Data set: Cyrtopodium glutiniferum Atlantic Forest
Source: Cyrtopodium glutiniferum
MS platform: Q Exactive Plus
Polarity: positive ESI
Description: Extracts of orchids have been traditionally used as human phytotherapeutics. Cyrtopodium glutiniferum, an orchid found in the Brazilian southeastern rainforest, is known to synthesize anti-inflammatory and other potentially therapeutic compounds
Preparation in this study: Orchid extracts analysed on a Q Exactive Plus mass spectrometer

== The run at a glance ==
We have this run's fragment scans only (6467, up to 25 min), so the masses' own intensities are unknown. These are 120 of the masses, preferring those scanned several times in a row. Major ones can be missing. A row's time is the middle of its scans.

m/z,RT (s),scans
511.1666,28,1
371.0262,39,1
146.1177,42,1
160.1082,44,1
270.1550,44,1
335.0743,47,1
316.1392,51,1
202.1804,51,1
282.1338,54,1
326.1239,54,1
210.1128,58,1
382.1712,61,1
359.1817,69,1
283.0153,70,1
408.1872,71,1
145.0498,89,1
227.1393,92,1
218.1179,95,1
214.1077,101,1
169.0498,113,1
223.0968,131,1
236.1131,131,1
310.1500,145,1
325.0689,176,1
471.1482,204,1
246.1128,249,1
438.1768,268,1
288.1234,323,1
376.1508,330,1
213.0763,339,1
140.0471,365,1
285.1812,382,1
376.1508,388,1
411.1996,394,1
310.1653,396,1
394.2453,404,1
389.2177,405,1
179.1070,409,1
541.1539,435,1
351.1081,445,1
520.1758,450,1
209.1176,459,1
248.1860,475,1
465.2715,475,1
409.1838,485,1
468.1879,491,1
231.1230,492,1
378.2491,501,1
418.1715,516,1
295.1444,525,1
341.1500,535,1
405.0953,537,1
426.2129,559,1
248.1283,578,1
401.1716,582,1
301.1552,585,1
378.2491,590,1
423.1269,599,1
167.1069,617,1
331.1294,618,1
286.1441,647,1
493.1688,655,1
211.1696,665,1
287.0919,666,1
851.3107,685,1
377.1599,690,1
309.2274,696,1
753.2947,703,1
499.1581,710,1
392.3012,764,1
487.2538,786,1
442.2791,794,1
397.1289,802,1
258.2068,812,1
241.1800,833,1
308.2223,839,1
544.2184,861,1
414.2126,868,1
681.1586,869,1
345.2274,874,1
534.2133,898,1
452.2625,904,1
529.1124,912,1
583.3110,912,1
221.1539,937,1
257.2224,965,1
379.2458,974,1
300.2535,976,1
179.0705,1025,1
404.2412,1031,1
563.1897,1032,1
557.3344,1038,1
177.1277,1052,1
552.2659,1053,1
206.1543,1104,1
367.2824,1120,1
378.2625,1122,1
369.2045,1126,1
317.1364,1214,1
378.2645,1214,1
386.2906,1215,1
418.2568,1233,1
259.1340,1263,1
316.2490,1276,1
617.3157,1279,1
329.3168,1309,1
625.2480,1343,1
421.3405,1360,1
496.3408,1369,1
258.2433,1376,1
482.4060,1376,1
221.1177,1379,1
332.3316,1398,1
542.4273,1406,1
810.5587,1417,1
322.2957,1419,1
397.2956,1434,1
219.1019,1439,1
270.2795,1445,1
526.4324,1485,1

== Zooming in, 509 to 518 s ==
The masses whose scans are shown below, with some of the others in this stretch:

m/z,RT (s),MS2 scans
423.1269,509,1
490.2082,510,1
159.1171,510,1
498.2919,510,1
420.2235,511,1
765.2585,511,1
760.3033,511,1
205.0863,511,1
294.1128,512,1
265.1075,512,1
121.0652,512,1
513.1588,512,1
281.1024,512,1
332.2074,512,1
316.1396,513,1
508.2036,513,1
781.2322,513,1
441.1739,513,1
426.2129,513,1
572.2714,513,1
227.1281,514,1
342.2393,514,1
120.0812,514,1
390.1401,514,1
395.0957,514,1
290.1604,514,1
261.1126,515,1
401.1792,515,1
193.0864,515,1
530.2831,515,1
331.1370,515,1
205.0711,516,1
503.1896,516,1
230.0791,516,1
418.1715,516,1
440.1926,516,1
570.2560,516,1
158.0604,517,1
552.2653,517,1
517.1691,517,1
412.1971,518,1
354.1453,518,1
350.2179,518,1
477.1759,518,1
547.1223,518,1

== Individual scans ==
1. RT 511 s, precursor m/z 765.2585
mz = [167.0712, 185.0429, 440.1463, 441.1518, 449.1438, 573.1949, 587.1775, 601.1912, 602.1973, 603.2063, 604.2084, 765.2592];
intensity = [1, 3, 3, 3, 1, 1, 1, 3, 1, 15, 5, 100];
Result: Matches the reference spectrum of Eleutheroside E. Formula C34H46O18, ion [M+Na]+, structure OC1C(CO)OC(Oc2c(OC)cc(C3OCC4C(c5cc(OC)c(OC6OC(CO)C(O)C(O)C6O)c(OC)c5)OCC34)cc2OC)C(O)C1O. Isomers are not excluded. (Lignans, neolignans and related compounds > Lignan glycosides).
Annotated peaks:
- 765.2592 C34H46NaO18+ precursor
- 603.2063 C28H36NaO13+
- 601.1912 C28H34NaO13+
- 449.1438 C20H26NaO10+
- 440.1463 C22H25NaO8+•
- 185.0429 C6H10NaO5+

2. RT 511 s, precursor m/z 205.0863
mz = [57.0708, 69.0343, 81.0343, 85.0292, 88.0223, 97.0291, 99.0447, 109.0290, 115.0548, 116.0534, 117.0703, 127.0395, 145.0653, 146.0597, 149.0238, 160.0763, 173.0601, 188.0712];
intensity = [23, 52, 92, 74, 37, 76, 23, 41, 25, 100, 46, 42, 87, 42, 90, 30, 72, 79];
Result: The ion is C12H13O3+.
Annotated peaks:
- 173.0601 C11H9O2+ (CH4O lost)
- 149.0238 C8H5O3+ (C4H8 lost)
- 145.0653 C10H9O+ (C2H4O2 lost)
- 127.0395 C6H7O3+ (C6H6 lost)
- 117.0703 C9H9+ (C3H4O3 lost)
- 115.0548 C9H7+ (C3H6O3 lost)
- 109.0290 C6H5O2+ (C6H8O lost)
- 99.0447 C5H7O2+
- 97.0291 C5H5O2+
- 85.0292 C4H5O2+
- 81.0343 C5H5O+
- 69.0343 C4H5O+
- 57.0708 C4H9+

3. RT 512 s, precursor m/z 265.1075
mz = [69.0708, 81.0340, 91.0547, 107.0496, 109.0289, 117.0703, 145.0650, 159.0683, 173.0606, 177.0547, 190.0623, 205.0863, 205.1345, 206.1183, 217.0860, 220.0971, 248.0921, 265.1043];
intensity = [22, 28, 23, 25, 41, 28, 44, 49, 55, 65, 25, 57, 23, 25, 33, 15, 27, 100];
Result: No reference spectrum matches. No confident formula. Precursor loses C2H4O2 to 205.0863. Low-mass fragments fit 117.0703 C9H9+, 109.0289 C6H5O2+, 107.0496 C7H7O+, 91.0547 C7H7+, 81.0340 C5H5O+. Often a marker: 91.0547 (benzyl or tropylium); isomers are possible.

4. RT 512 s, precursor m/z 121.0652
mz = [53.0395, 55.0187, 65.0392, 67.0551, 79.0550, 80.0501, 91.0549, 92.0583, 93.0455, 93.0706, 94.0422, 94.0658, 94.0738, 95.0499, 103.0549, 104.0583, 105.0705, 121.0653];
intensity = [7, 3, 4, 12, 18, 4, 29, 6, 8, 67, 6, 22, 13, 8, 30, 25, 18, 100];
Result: The ion is C8H9O+.
Annotated peaks:
- 121.0653 C8H9O+ precursor
- 103.0549 C8H7+ (H2O lost)
- 95.0499 C6H7O+ (C2H2 lost)
- 93.0706 C7H9+ (CO lost)
- 91.0549 C7H7+ (CH2O lost)
- 79.0550 C6H7+ (C2H2O lost)
- 67.0551 C5H7+ (C3H2O lost)
- 65.0392 C5H5+ (C3H4O lost)
- 55.0187 C3H3O+ (C5H6 lost)
- 53.0395 C4H5+ (C4H4O lost)

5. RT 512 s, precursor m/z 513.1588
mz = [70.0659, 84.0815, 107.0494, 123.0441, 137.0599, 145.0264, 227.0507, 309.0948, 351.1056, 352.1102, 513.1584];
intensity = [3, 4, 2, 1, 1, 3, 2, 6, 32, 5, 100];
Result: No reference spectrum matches. No confident formula. Low-mass fragments fit 107.0494 C7H7O+, 84.0815 C5H10N+.

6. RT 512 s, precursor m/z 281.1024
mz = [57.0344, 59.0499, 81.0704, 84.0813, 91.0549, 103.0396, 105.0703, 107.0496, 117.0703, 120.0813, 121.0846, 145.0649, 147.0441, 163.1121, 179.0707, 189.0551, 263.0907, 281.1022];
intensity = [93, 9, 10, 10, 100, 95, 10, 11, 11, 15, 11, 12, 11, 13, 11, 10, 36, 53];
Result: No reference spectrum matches. No confident formula. Low-mass fragments fit 163.1121 C11H15O+, 120.0813 C8H10N+, 117.0703 C9H9+, 107.0496 C7H7O+, 105.0703 C8H9+, 103.0396 C4H7O3+, 91.0549 C7H7+, 84.0813 C5H10N+, 81.0704 C6H9+, 59.0499 C3H7O+. Often a marker: 91.0549 (benzyl or tropylium); isomers are possible.

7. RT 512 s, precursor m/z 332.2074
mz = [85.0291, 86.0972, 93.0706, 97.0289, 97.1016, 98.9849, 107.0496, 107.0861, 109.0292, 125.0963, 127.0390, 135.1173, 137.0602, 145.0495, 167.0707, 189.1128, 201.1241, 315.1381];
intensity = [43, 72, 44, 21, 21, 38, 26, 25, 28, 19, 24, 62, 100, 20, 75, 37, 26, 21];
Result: The ion is C16H30NO6+.
Annotated peaks:
- 189.1128 C9H17O4+
- 167.0707 C9H11O3+
- 145.0495 C6H9O4+
- 137.0602 C8H9O2+
- 135.1173 C10H15+
- 127.0390 C6H7O3+
- 125.0963 C8H13O+
- 109.0292 C6H5O2+
- 107.0861 C8H11+
- 107.0496 C7H7O+
- 97.1016 C7H13+
- 97.0289 C5H5O2+
- 93.0706 C7H9+
- 85.0291 C4H5O2+

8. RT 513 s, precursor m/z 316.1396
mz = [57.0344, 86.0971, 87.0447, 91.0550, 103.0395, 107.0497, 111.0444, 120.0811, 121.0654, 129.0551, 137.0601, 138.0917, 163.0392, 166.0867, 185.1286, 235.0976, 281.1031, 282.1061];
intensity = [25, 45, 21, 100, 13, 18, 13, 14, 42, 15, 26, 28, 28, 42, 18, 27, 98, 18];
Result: The ion is C14H22NO7+.
Annotated peaks:
- 281.1031 C14H17O6+ (H2O + NH3 lost)
- 235.0976 C13H15O4+
- 166.0867 C9H12NO2+
- 163.0392 C9H7O3+
- 137.0601 C8H9O2+
- 129.0551 C6H9O3+
- 121.0654 C8H9O+
- 111.0444 C6H7O2+
- 107.0497 C7H7O+
- 103.0395 C4H7O3+
- 91.0550 C7H7+
- 87.0447 C4H7O2+
- 57.0344 C3H5O+

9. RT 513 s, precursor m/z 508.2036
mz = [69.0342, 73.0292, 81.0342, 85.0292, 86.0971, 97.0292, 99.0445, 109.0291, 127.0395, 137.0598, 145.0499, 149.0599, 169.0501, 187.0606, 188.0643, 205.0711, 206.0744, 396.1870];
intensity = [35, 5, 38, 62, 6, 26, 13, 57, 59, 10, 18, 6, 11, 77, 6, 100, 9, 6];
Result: Likely formula C21H30O13 ([M+NH4]+, ion C21H34NO13+). Likely class: Organooxygen compounds.
Annotated peaks:
- 205.0711 C8H13O6+
- 187.0606 C8H11O5+
- 169.0501 C8H9O4+
- 149.0599 C9H9O2+
- 145.0499 C6H9O4+
- 137.0598 C8H9O2+
- 127.0395 C6H7O3+
- 109.0291 C6H5O2+
- 99.0445 C5H7O2+
- 97.0292 C5H5O2+
- 85.0292 C4H5O2+
- 81.0342 C5H5O+
- 73.0292 C3H5O2+
- 69.0342 C4H5O+

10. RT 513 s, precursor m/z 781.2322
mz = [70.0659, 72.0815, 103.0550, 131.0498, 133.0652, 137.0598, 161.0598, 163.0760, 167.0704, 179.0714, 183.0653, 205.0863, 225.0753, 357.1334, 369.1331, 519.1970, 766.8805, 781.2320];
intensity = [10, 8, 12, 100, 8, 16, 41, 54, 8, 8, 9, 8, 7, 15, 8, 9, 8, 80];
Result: Elutes with scan 1, and together they fit one molecule, C34H46O18, as [M+Na]+ there and [M+K]+ here. Without that clue: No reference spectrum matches. No confident formula. Low-mass fragments fit 133.0652 C9H9O+, 103.0550 C8H7+, 72.0815 C4H10N+, 70.0659 C4H8N+.

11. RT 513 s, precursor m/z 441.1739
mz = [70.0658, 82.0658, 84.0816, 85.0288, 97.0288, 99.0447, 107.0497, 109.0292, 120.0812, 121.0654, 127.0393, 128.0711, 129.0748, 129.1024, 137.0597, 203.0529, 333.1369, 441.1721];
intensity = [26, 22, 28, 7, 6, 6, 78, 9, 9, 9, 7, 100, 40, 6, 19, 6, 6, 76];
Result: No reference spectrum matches. No confident formula. Low-mass fragments fit 129.1024 C6H13N2O+, 128.0711 C6H10NO2+, 127.0393 C6H7O3+, 121.0654 C8H9O+, 120.0812 C8H10N+, 109.0292 C6H5O2+, 107.0497 C7H7O+, 99.0447 C5H7O2+, 97.0288 C5H5O2+, 85.0288 C4H5O2+, 84.0816 C5H10N+, 82.0658 C5H8N+, 70.0658 C4H8N+. Often a marker: 84.0816 (lysine or pipecolate immonium), 70.0658 (proline immonium); isomers are possible.

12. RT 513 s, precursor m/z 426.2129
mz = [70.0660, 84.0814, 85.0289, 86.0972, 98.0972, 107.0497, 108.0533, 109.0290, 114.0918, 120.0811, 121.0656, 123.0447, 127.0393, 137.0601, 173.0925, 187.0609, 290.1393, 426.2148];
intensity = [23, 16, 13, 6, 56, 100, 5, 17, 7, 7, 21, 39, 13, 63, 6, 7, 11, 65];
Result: Ion formula probably C21H32NO8+.
Annotated peaks:
- 426.2148 C21H32NO8+ precursor
- 290.1393 C16H20NO4+
- 187.0609 C8H11O5+
- 137.0601 C8H9O2+
- 127.0393 C6H7O3+
- 123.0447 C7H7O2+
- 121.0656 C8H9O+
- 120.0811 C8H10N+
- 114.0918 C6H12NO+
- 109.0290 C6H5O2+
- 107.0497 C7H7O+
- 98.0972 C6H12N+
- 86.0972 C5H12N+
- 85.0289 C4H5O2+
- 84.0814 C5H10N+
- 70.0660 C4H8N+

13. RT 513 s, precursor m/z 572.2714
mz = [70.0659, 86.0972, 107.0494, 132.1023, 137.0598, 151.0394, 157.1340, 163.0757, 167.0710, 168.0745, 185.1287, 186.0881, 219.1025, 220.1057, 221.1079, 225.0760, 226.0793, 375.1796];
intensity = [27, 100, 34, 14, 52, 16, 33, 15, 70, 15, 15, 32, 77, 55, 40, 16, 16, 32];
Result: The ion is C27H42NO12+.
Annotated peaks:
- 226.0793 C18H10+•
- 225.0760 C11H13O5+
- 219.1025 C13H15O3+
- 167.0710 C9H11O3+
- 163.0757 C10H11O2+
- 151.0394 C8H7O3+
- 137.0598 C8H9O2+
- 107.0494 C7H7O+

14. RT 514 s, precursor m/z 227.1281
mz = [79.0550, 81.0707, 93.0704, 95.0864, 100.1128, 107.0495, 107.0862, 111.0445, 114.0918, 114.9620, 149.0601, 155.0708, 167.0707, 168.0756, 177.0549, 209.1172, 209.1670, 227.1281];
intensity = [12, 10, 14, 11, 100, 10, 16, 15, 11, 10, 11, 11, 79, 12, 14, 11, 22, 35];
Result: The ion is C12H19O4+. Possibly formed in the source.
Annotated peaks:
- 227.1281 C12H19O4+ precursor
- 167.0707 C9H11O3+ (C3H8O lost)
- 155.0708 C8H11O3+ (C4H8O lost)
- 149.0601 C9H9O2+
- 111.0445 C6H7O2+
- 107.0862 C8H11+
- 107.0495 C7H7O+
- 95.0864 C7H11+
- 93.0704 C7H9+
- 81.0707 C6H9+
- 79.0550 C6H7+

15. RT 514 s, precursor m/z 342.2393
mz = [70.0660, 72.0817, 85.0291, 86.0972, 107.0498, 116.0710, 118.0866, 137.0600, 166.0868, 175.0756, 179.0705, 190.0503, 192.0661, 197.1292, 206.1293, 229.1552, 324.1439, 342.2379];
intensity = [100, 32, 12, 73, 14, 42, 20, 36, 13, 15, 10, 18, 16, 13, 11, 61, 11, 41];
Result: Likely formula C17H31N3O4 ([M+H]+, ion C17H32N3O4+).
Annotated peaks:
- 342.2379 C17H32N3O4+ precursor
- 229.1552 C11H21N2O3+
- 197.1292 C10H17N2O2+
- 179.0705 C10H11O3+
- 175.0756 C11H11O2+
- 166.0868 C9H12NO2+
- 137.0600 C8H9O2+
- 118.0866 C5H12NO2+
- 116.0710 C5H10NO2+
- 107.0498 C7H7O+
- 86.0972 C5H12N+
- 85.0291 C4H5O2+
- 72.0817 C4H10N+
- 70.0660 C4H8N+

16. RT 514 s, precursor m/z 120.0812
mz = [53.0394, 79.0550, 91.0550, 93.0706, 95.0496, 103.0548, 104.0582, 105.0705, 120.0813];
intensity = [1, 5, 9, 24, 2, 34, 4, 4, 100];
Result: The ion is C8H10N+. Possibly formed in the source.
Annotated peaks:
- 120.0813 C8H10N+ precursor
- 103.0548 C8H7+ (NH3 lost)
- 93.0706 C7H9+ (HCN lost)
- 91.0550 C7H7+ (CH3N lost)
- 79.0550 C6H7+ (C2H3N lost)

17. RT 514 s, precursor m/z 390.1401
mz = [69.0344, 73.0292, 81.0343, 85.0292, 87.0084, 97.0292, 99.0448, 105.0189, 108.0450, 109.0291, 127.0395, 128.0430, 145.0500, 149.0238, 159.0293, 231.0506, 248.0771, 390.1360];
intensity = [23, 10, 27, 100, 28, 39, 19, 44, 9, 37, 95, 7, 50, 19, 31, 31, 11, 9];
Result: Likely formula C16H20O10 ([M+NH4]+, ion C16H24NO10+). Likely class: Organooxygen compounds.
Annotated peaks:
- 248.0771 C9H14NO7+
- 231.0506 C9H11O7+
- 159.0293 C6H7O5+
- 149.0238 C8H5O3+
- 145.0500 C6H9O4+
- 127.0395 C6H7O3+
- 109.0291 C6H5O2+
- 105.0189 C3H5O4+
- 99.0448 C5H7O2+
- 97.0292 C5H5O2+
- 87.0084 C3H3O3+
- 85.0292 C4H5O2+
- 81.0343 C5H5O+
- 73.0292 C3H5O2+
- 69.0344 C4H5O+

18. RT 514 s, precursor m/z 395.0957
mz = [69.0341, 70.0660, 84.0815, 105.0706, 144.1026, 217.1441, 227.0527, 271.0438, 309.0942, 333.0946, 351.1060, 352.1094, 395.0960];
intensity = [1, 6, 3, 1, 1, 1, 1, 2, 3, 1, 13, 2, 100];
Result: Comes out with scan 17, and together they fit one molecule, C16H20O10, as [M+NH4]+ there and [M+Na]+ here. Without that clue: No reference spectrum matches. No confident formula. Precursor loses CO2 to 351.1060. Low-mass fragments fit 144.1026 C7H14NO2+, 105.0706 C8H9+, 84.0815 C5H10N+, 69.0341 C4H5O+. Often a marker: 84.0815 (lysine or pipecolate immonium); isomers are possible.

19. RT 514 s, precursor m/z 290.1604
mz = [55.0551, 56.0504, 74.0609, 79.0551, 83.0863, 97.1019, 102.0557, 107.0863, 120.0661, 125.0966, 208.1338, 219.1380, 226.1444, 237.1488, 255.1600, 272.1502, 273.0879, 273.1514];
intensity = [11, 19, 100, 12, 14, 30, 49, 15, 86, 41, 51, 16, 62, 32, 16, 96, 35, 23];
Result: Likely formula C13H23NO6 ([M+H]+, ion C13H24NO6+).
Annotated peaks:
- 272.1502 C13H22NO5+ (H2O lost)
- 226.1444 C12H20NO3+ (CH2O2 + H2O lost)
- 208.1338 C12H18NO2+
- 125.0966 C8H13O+
- 120.0661 C4H10NO3+
- 107.0863 C8H11+
- 102.0557 C4H8NO2+
- 97.1019 C7H13+
- 83.0863 C6H11+
- 79.0551 C6H7+
- 74.0609 C3H8NO+
- 56.0504 C3H6N+
- 55.0551 C4H7+
Possible structures for C13H23NO6 [M+H]+ (probability):
- CC(O)C(NC(=O)CCCCCCCC(=O)O)C(=O)O (in silico) (15%)
- not listed (85%)

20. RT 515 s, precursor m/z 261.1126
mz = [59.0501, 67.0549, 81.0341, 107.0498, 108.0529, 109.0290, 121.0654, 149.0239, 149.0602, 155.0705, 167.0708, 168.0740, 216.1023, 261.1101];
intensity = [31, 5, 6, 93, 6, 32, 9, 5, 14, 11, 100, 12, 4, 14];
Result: Likely formula C15H16O4 ([M+H]+, ion C15H17O4+).
Annotated peaks:
- 167.0708 C9H11O3+ (C6H6O lost)
- 155.0705 C8H11O3+
- 149.0602 C9H9O2+
- 149.0239 C8H5O3+
- 121.0654 C8H9O+
- 109.0290 C6H5O2+
- 107.0498 C7H7O+
- 81.0341 C5H5O+
- 67.0549 C5H7+
- 59.0501 C3H7O+

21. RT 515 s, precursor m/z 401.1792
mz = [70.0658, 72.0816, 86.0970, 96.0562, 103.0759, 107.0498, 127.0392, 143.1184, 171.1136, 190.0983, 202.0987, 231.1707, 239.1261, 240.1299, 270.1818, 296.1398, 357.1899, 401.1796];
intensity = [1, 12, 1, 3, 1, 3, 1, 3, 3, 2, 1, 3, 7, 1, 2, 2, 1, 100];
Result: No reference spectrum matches. No confident formula. Precursor loses C6H10O5 to 239.1261. Low-mass fragments fit 171.1136 C8H15N2O2+, 143.1184 C7H15N2O+, 107.0498 C7H7O+, 96.0562 C4H6N3+, 86.0970 C5H12N+.

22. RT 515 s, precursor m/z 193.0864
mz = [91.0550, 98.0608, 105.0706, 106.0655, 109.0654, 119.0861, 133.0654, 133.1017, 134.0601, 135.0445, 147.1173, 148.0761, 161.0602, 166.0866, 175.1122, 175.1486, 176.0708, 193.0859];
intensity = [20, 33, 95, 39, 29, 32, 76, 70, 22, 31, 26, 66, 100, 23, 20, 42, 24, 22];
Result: The ion is C11H13O3+.
Annotated peaks:
- 193.0859 C11H13O3+ precursor
- 161.0602 C10H9O2+ (CH4O lost)
- 135.0445 C8H7O2+ (C3H6O lost)
- 133.0654 C9H9O+ (C2H4O2 lost)
- 119.0861 C9H11+ (C2H2O3 lost)
- 109.0654 C7H9O+ (C4H4O2 lost)
- 105.0706 C8H9+ (C3H4O3 lost)
- 91.0550 C7H7+

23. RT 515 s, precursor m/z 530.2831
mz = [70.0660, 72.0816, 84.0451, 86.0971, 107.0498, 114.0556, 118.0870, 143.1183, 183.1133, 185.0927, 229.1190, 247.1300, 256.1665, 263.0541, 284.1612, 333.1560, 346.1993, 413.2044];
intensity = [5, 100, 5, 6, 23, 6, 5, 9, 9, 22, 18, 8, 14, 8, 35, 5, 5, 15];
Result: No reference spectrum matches. No confident formula. Low-mass fragments fit 143.1183 C7H15N2O+, 118.0870 C5H12NO2+, 114.0556 C5H8NO2+, 107.0498 C7H7O+, 86.0971 C5H12N+, 84.0451 C4H6NO+.

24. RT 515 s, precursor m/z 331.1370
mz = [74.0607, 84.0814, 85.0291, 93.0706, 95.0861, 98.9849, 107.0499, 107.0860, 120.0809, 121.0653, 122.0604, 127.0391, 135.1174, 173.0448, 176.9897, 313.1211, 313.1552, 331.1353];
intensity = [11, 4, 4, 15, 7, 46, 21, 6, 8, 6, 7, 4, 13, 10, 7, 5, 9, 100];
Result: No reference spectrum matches. No confident formula. Low-mass fragments fit 135.1174 C10H15+, 122.0604 C7H8NO+, 121.0653 C8H9O+, 107.0860 C8H11+, 107.0499 C7H7O+, 95.0861 C7H11+, 93.0706 C7H9+, 85.0291 C4H5O2+, 84.0814 C5H10N+, 74.0607 C3H8NO+.

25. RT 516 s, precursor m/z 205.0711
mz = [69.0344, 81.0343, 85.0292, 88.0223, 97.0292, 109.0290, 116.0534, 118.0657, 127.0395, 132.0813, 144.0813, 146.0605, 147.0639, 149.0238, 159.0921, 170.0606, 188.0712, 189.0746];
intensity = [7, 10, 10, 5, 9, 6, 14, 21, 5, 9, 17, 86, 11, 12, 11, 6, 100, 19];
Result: The ion is C8H13O6+. A better scan would help confirm this. Some main peaks are unassigned, so the spectrum may be mixed.

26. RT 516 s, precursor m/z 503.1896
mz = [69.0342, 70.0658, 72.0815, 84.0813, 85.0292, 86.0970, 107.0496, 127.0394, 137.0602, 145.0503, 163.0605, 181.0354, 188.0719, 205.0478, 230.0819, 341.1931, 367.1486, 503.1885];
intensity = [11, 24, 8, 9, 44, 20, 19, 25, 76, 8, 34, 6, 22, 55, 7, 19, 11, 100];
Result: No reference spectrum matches. No confident formula. Low-mass fragments fit 145.0503 C6H9O4+, 127.0394 C6H7O3+, 107.0496 C7H7O+, 86.0970 C5H12N+, 85.0292 C4H5O2+, 84.0813 C5H10N+, 72.0815 C4H10N+, 70.0658 C4H8N+, 69.0342 C4H5O+. Often a marker: 86.0970 (leucine or isoleucine immonium), 70.0658 (proline immonium); isomers are possible.

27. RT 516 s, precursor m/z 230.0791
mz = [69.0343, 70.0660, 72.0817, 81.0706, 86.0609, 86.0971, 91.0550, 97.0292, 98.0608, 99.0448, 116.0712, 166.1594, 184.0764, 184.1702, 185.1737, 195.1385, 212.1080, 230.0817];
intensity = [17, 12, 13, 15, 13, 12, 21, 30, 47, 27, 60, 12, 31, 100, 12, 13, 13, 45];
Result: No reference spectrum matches. No confident formula. Low-mass fragments fit 116.0712 C5H10NO2+, 99.0448 C5H7O2+, 98.0608 C5H8NO+, 97.0292 C5H5O2+, 91.0550 C7H7+, 86.0971 C5H12N+, 86.0609 C4H8NO+, 81.0706 C6H9+. Often a marker: 91.0550 (benzyl or tropylium); isomers are possible.

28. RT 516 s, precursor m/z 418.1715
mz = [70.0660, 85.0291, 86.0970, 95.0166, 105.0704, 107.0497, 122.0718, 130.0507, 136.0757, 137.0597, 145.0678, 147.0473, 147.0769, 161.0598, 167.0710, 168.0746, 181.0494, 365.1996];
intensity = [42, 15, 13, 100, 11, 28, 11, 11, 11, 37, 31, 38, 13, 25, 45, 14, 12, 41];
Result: Ion formula probably C18H28NO10+. This spectrum alone may not be enough to confirm it.

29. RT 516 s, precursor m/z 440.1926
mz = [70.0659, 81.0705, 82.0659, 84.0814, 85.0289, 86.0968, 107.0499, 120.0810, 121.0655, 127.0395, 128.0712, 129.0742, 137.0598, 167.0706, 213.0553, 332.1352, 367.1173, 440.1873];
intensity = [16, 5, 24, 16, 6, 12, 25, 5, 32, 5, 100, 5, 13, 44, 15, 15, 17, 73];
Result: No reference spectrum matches. No confident formula. Low-mass fragments fit 128.0712 C6H10NO2+, 127.0395 C6H7O3+, 121.0655 C8H9O+, 120.0810 C8H10N+, 107.0499 C7H7O+, 86.0968 C5H12N+, 85.0289 C4H5O2+, 84.0814 C5H10N+, 82.0659 C5H8N+, 81.0705 C6H9+, 70.0659 C4H8N+. Often a marker: 84.0814 (lysine or pipecolate immonium), 70.0659 (proline immonium); isomers are possible.

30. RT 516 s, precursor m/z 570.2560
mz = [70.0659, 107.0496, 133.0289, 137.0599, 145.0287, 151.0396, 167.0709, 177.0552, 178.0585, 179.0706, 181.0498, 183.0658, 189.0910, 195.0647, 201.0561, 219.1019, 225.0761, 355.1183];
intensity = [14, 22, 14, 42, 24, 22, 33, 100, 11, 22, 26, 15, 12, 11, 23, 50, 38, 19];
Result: Likely formula C27H36O12 ([M+NH4]+, ion C27H40NO12+).
Annotated peaks:
- 225.0761 C11H13O5+
- 219.1019 C13H15O3+
- 201.0561 C12H9O3+
- 189.0910 C12H13O2+
- 183.0658 C9H11O4+
- 181.0498 C9H9O4+
- 179.0706 C10H11O3+
- 177.0552 C10H9O3+
- 167.0709 C9H11O3+
- 151.0396 C8H7O3+
- 145.0287 C9H5O2+
- 137.0599 C8H9O2+
- 133.0289 C8H5O2+
- 107.0496 C7H7O+

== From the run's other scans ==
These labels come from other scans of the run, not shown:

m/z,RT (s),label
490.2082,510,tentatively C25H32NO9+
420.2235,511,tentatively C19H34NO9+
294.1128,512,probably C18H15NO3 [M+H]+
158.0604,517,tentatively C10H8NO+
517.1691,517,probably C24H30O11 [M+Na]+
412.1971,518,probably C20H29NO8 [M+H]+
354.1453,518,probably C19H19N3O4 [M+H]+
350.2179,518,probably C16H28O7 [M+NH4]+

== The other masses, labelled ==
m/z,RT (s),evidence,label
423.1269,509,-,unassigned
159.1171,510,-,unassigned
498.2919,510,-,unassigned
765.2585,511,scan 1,"putatively Eleutheroside E or an isomer, C34H46O18 [M+Na]+"
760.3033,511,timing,probably [M+NH4]+ of the molecule that gives 765.2585 (putatively Eleutheroside E or an isomer)
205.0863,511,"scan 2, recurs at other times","C12H13O3+ (perhaps background, or a peak's tail)"
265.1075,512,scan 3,unassigned
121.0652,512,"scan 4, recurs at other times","C8H9O+ (perhaps background, or a peak's tail)"
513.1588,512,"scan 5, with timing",probably [M+Na]+ of the molecule that gives 508.2036 (C21H30O13)
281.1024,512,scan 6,unassigned
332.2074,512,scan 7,C16H30NO6+
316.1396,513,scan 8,C14H22NO7+
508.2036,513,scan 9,probably C21H30O13 [M+NH4]+
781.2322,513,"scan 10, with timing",probably [M+K]+ of the molecule that gives 765.2585 (putatively Eleutheroside E or an isomer)
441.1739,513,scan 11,unassigned
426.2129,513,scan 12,tentatively C21H32NO8+
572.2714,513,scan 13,C27H42NO12+
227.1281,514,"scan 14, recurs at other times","C12H19O4+ (perhaps background, or a peak's tail)"
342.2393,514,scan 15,probably C17H31N3O4 [M+H]+
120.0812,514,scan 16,C8H10N+
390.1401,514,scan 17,probably C16H20O10 [M+NH4]+
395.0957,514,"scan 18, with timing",probably [M+Na]+ of the molecule that gives 390.1401 (C16H20O10)
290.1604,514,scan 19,probably C13H23NO6 [M+H]+
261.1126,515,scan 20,probably C15H16O4 [M+H]+
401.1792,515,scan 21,unassigned
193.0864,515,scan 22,C11H13O3+
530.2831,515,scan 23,unassigned
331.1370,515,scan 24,unassigned
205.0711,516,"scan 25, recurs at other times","probably C8H13O6+ (the spectrum may be mixed) (perhaps background, or a peak's tail)"
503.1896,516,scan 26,unassigned
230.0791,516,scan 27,unassigned
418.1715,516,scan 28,tentatively C18H28NO10+
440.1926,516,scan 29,unassigned
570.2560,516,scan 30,probably C27H36O12 [M+NH4]+
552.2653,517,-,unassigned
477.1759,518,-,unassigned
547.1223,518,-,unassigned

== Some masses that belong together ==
- At 511 s, 3 masses probably come from one molecule, putatively Eleutheroside E or an isomer (C34H46O18): 765.2585 [M+Na]+, 760.3033 [M+NH4]+ and 781.2322 [M+K]+.
- At 513 s, 2 masses probably come from one molecule, C21H30O13: 508.2036 [M+NH4]+ and 513.1588 [M+Na]+.
- At 514 s, 2 masses probably come from one molecule, C16H20O10: 390.1401 [M+NH4]+ and 395.0957 [M+Na]+.